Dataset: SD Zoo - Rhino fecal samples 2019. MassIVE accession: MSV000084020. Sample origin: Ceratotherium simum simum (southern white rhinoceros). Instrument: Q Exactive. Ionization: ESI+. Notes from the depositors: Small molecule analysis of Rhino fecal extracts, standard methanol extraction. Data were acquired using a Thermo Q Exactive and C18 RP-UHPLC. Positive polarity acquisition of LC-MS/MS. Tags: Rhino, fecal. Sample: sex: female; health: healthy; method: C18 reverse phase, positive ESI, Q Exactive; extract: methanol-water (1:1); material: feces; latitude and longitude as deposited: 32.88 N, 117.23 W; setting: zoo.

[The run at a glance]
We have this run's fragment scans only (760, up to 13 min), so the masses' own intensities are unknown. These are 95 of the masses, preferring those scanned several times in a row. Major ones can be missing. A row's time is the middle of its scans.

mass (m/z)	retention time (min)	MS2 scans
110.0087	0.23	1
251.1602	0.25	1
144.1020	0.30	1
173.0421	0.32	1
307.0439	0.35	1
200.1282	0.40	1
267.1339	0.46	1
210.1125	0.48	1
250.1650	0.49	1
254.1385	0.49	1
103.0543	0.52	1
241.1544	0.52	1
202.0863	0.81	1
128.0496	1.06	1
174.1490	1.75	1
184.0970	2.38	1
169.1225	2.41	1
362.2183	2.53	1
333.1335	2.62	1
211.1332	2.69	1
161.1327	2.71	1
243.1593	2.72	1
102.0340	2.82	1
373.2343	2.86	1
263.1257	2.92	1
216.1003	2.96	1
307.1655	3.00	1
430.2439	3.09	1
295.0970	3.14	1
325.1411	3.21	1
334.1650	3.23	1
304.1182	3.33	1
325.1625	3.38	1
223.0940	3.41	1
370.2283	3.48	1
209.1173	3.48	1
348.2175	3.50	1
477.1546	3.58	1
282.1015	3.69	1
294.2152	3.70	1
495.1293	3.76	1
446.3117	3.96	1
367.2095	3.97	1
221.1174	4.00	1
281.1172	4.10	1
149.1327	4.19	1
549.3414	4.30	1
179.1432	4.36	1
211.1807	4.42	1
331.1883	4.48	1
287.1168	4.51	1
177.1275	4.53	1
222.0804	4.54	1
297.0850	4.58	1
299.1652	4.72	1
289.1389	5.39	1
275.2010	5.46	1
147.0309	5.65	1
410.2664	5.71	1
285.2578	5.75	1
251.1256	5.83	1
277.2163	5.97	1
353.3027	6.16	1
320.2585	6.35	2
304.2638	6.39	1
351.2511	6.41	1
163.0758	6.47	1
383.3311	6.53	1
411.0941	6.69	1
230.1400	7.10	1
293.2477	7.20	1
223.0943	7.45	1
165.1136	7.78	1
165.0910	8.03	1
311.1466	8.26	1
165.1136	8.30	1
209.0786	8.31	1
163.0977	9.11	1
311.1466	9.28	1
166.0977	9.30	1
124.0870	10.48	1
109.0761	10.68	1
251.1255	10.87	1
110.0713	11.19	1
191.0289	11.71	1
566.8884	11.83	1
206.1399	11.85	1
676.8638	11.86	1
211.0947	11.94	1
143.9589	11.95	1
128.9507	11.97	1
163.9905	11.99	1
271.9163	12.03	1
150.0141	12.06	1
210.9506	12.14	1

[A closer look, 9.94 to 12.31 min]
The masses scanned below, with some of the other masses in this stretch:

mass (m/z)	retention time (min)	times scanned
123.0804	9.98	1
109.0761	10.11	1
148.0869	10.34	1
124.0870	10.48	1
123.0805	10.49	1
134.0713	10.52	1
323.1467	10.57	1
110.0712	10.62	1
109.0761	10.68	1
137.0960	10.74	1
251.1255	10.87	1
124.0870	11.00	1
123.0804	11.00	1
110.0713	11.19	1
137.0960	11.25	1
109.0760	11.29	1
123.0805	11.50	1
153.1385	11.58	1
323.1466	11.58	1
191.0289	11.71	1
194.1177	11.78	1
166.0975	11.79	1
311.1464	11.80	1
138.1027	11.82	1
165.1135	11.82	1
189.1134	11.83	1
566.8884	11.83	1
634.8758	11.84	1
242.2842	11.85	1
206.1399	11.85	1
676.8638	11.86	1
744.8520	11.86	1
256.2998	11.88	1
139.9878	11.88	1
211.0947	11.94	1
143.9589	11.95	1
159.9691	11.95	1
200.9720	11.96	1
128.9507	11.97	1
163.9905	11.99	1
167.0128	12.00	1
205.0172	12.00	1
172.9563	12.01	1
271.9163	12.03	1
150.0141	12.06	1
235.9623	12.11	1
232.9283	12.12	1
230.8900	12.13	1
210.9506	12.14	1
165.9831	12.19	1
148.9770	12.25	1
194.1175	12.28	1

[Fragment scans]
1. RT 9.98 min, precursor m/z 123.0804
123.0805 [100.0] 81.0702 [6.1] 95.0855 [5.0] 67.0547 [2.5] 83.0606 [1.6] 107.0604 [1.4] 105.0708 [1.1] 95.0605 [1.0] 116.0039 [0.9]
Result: C8H11O+; most likely C8H10O as [M+H]+. No structure assigned. Confidence 0.99.
Chance of each structure for C8H10O [M+H]+: 3,4-Xylenol, Cc1ccc(O)cc1C (0.08) | 2,6-Xylenol, Cc1cccc(C)c1O (0.06) | 4-Ethylphenol, CCc1ccc(O)cc1 (0.05) | 2,4-dimethylphenol, Cc1ccc(O)c(C)c1 (0.04) | 2,3-dimethylphenol, Cc1cccc(O)c1C (0.04) | other (0.73)

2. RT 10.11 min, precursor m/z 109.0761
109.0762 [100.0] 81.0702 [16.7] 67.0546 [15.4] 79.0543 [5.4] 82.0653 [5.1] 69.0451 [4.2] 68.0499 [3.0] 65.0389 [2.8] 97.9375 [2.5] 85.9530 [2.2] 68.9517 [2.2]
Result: Losses from the precursor: HCN to 82.0653. C6H9N2+; most likely C6H8N2 as [M+H]+. No structure assigned. Confidence 0.97.
Chance of each structure for C6H8N2 [M+H]+: 2,6-dimethylpyrazine, Cc1cncc(C)n1 (0.14) | 2,5-dimethylpyrazine, Cc1cnc(C)cn1 (0.05) | other (0.81)

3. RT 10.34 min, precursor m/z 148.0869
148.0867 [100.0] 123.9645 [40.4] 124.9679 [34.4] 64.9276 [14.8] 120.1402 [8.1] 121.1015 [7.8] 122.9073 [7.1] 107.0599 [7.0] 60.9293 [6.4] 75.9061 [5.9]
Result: Best ion formula, uncertain: C8H10N3+. This spectrum alone may not be enough to confirm it.

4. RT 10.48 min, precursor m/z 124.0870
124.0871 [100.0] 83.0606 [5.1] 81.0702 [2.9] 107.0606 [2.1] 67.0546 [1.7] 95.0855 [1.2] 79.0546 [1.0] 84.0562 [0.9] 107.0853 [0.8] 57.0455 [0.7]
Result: Ion formula C6H10N3+; adduct and structure open. Confidence 1.00.

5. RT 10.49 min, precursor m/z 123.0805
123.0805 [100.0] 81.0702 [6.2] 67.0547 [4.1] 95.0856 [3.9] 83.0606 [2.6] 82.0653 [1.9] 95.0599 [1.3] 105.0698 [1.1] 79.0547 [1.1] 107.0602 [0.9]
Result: Ion formula C8H11O+; adduct and structure open. Confidence 1.00. Likely class: Phenols.

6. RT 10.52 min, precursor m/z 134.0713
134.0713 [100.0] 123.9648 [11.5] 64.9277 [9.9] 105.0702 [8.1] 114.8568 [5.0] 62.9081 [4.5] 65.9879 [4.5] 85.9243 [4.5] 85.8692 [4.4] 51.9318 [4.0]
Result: Best ion formula, uncertain: C7H8N3+. This scan alone may not settle the call.

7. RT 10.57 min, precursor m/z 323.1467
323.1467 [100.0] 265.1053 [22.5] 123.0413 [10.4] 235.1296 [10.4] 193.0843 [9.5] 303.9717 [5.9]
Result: Ion formula C15H24NaO6+; adduct and structure open. Confidence 0.93.

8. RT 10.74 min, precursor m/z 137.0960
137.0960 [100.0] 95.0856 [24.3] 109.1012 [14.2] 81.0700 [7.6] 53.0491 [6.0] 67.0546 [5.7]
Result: Ion formula C9H13O+; adduct and structure open. Confidence 0.99.

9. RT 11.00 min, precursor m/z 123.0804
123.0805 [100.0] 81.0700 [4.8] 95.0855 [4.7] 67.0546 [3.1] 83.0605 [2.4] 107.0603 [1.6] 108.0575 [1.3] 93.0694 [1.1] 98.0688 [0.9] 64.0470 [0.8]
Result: C8H11O+; most likely C8H10O as [M+H]+. No structure assigned. Confidence 0.97.
Chance of each structure for C8H10O [M+H]+: 3,4-Xylenol, Cc1ccc(O)cc1C (0.08) | 2,6-Xylenol, Cc1cccc(C)c1O (0.06) | 4-Ethylphenol, CCc1ccc(O)cc1 (0.05) | 2,4-dimethylphenol, Cc1ccc(O)c(C)c1 (0.04) | 2,3-dimethylphenol, Cc1cccc(O)c1C (0.04) | other (0.73)

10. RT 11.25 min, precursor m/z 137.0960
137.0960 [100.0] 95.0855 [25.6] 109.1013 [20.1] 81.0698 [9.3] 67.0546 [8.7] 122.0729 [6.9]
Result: Ion formula C9H13O+; adduct and structure open. Confidence 0.99.

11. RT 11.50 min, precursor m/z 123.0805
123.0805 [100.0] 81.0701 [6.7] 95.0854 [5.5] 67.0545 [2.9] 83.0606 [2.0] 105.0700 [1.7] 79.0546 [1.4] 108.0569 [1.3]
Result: C8H11O+; most likely C8H10O as [M+H]+. No structure assigned. Confidence 0.98.
Chance of each structure for C8H10O [M+H]+: 3,4-Xylenol, Cc1ccc(O)cc1C (0.08) | 2,6-Xylenol, Cc1cccc(C)c1O (0.06) | 4-Ethylphenol, CCc1ccc(O)cc1 (0.05) | 2,4-dimethylphenol, Cc1ccc(O)c(C)c1 (0.04) | 2,3-dimethylphenol, Cc1cccc(O)c1C (0.04) | other (0.73)

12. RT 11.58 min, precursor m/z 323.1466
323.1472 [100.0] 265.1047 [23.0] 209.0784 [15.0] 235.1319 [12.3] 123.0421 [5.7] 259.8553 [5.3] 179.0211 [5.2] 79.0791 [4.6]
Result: C15H24NaO6+; most likely C15H24O6 as [M+Na]+. No structure assigned. Confidence 0.96.
Chance of each structure for C15H24O6 [M+Na]+: C=CCOC1C(C2COC(C)(C)O2)OC2OC(C)(C)OC21 (0.06) | C=CCC1(O)C(C2COC(C)(C)O2)OC2OC(C)(C)OC21 (0.06) | C=CC1(O)C2OC(C)(C)OC2OC1(C)C1COC(C)(C)O1 (0.03) | other (0.85)

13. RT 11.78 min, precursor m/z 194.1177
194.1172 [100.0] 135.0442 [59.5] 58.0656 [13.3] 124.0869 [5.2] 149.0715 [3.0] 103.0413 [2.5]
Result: C11H16NO2+; most likely C11H15NO2 as [M+H]+. No structure assigned. Confidence 0.92.
Chance of each structure for C11H15NO2 [M+H]+: 1,3-Benzodioxolylbutanamine, CCC(N)Cc1ccc2c(c1)OCO2 (0.10) | CNC(C)Cc1cccc(C(=O)O)c1 (in silico) (0.04) | 3-[[ethyl(methyl)amino]methyl]benzoic acid, CCN(C)Cc1cccc(C(=O)O)c1 (0.03) | other (0.83)

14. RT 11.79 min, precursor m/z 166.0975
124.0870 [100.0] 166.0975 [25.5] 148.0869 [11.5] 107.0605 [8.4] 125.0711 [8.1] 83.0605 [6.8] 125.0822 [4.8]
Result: C8H12N3O+; most likely C8H11N3O as [M+H]+. No structure assigned. Confidence 0.88.
Chance of each structure for C8H11N3O [M+H]+: N-(2,5-dimethylpyrimidin-4-yl)acetamide, CC(=O)Nc1nc(C)ncc1C (in silico) (0.09) | CC(=O)Nc1cnc(C)nc1C (in silico) (0.04) | CC(=O)Nc1nc(C)cnc1C (in silico) (0.04) | other (0.83)

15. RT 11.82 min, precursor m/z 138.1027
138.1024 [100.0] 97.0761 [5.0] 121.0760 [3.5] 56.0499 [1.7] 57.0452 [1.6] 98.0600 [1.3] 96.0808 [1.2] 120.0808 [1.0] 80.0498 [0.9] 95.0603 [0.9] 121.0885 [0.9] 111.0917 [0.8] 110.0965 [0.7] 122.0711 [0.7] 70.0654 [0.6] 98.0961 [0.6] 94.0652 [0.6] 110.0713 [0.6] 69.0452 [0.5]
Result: Ion formula C7H12N3+; adduct and structure open. Confidence 1.00.

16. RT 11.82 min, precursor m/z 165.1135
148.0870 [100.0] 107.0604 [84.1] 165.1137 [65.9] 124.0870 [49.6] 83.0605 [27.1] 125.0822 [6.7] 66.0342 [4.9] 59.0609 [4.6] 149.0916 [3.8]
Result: Ion formula C8H13N4+; adduct and structure open. Confidence 1.00.

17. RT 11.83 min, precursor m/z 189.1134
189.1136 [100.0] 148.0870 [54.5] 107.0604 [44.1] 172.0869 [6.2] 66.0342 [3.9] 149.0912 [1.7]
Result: Ion formula C10H13N4+; adduct and structure open. Confidence 0.99.

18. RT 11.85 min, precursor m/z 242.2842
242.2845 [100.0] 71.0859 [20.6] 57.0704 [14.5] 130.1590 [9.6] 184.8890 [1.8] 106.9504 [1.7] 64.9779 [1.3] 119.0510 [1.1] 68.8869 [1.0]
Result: Ion formula C16H36N+; adduct and structure open. Confidence 1.00.

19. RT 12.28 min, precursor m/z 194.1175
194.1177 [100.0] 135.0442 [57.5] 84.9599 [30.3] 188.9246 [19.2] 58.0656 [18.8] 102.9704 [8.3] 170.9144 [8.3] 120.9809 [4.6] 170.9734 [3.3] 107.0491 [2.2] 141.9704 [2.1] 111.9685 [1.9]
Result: Ion formula C11H16NO2+; adduct and structure open. Confidence 1.00.
Chance of each structure for C11H16NO2 [M]+: (4-carboxyphenyl)methyl-trimethylazanium, C[N+](C)(C)Cc1ccc(C(=O)O)cc1 (0.32) | (3-carboxyphenyl)methyl-trimethylazanium, C[N+](C)(C)Cc1cccc(C(=O)O)c1 (0.05) | other (0.63)

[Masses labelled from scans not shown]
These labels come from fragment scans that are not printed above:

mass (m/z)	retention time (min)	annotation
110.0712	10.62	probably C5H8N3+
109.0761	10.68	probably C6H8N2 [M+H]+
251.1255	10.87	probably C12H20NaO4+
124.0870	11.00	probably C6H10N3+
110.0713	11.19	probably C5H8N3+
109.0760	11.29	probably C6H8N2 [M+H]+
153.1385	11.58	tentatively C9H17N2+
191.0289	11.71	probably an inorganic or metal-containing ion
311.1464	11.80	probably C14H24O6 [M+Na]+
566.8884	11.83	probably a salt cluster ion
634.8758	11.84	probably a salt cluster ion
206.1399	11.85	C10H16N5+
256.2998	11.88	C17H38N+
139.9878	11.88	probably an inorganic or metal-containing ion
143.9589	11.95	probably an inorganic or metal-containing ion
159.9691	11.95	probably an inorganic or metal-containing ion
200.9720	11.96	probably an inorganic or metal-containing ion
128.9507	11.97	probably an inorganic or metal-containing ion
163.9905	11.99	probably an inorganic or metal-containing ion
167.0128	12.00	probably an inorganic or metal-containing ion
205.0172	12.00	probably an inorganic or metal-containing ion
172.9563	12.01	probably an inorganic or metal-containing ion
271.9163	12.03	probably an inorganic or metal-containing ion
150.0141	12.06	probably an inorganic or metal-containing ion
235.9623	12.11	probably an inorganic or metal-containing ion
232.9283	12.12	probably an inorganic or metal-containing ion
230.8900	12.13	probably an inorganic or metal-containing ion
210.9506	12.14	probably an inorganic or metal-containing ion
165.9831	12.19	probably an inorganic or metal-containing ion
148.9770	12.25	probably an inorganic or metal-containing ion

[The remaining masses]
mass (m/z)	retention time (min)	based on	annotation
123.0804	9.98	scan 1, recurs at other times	probably C8H10O [M+H]+ (perhaps background, or a peak's tail)
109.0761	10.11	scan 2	probably C6H8N2 [M+H]+
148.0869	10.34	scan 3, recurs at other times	tentatively C8H10N3+ (perhaps background, or a peak's tail)
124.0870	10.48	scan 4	C6H10N3+
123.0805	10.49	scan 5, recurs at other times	C8H11O+ (perhaps background, or a peak's tail)
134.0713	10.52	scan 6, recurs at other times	tentatively C7H8N3+ (perhaps background, or a peak's tail)
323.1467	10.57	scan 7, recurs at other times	C15H24NaO6+ (perhaps background, or a peak's tail)
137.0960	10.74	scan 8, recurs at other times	C9H13O+ (perhaps background, or a peak's tail)
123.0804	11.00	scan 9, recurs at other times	probably C8H10O [M+H]+ (perhaps background, or a peak's tail)
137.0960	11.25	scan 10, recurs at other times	C9H13O+ (perhaps background, or a peak's tail)
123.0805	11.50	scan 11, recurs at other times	probably C8H10O [M+H]+ (perhaps background, or a peak's tail)
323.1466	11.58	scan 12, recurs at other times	probably C15H24O6 [M+Na]+ (perhaps background, or a peak's tail)
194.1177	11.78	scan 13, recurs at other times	probably C11H15NO2 [M+H]+ (perhaps background, or a peak's tail)
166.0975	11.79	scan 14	probably C8H11N3O [M+H]+
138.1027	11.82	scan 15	C7H12N3+
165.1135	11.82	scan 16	C8H13N4+
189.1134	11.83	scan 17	C10H13N4+
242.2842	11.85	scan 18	C16H36N+
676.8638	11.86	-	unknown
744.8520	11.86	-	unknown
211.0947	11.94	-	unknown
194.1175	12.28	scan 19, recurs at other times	C11H16NO2+ (perhaps background, or a peak's tail)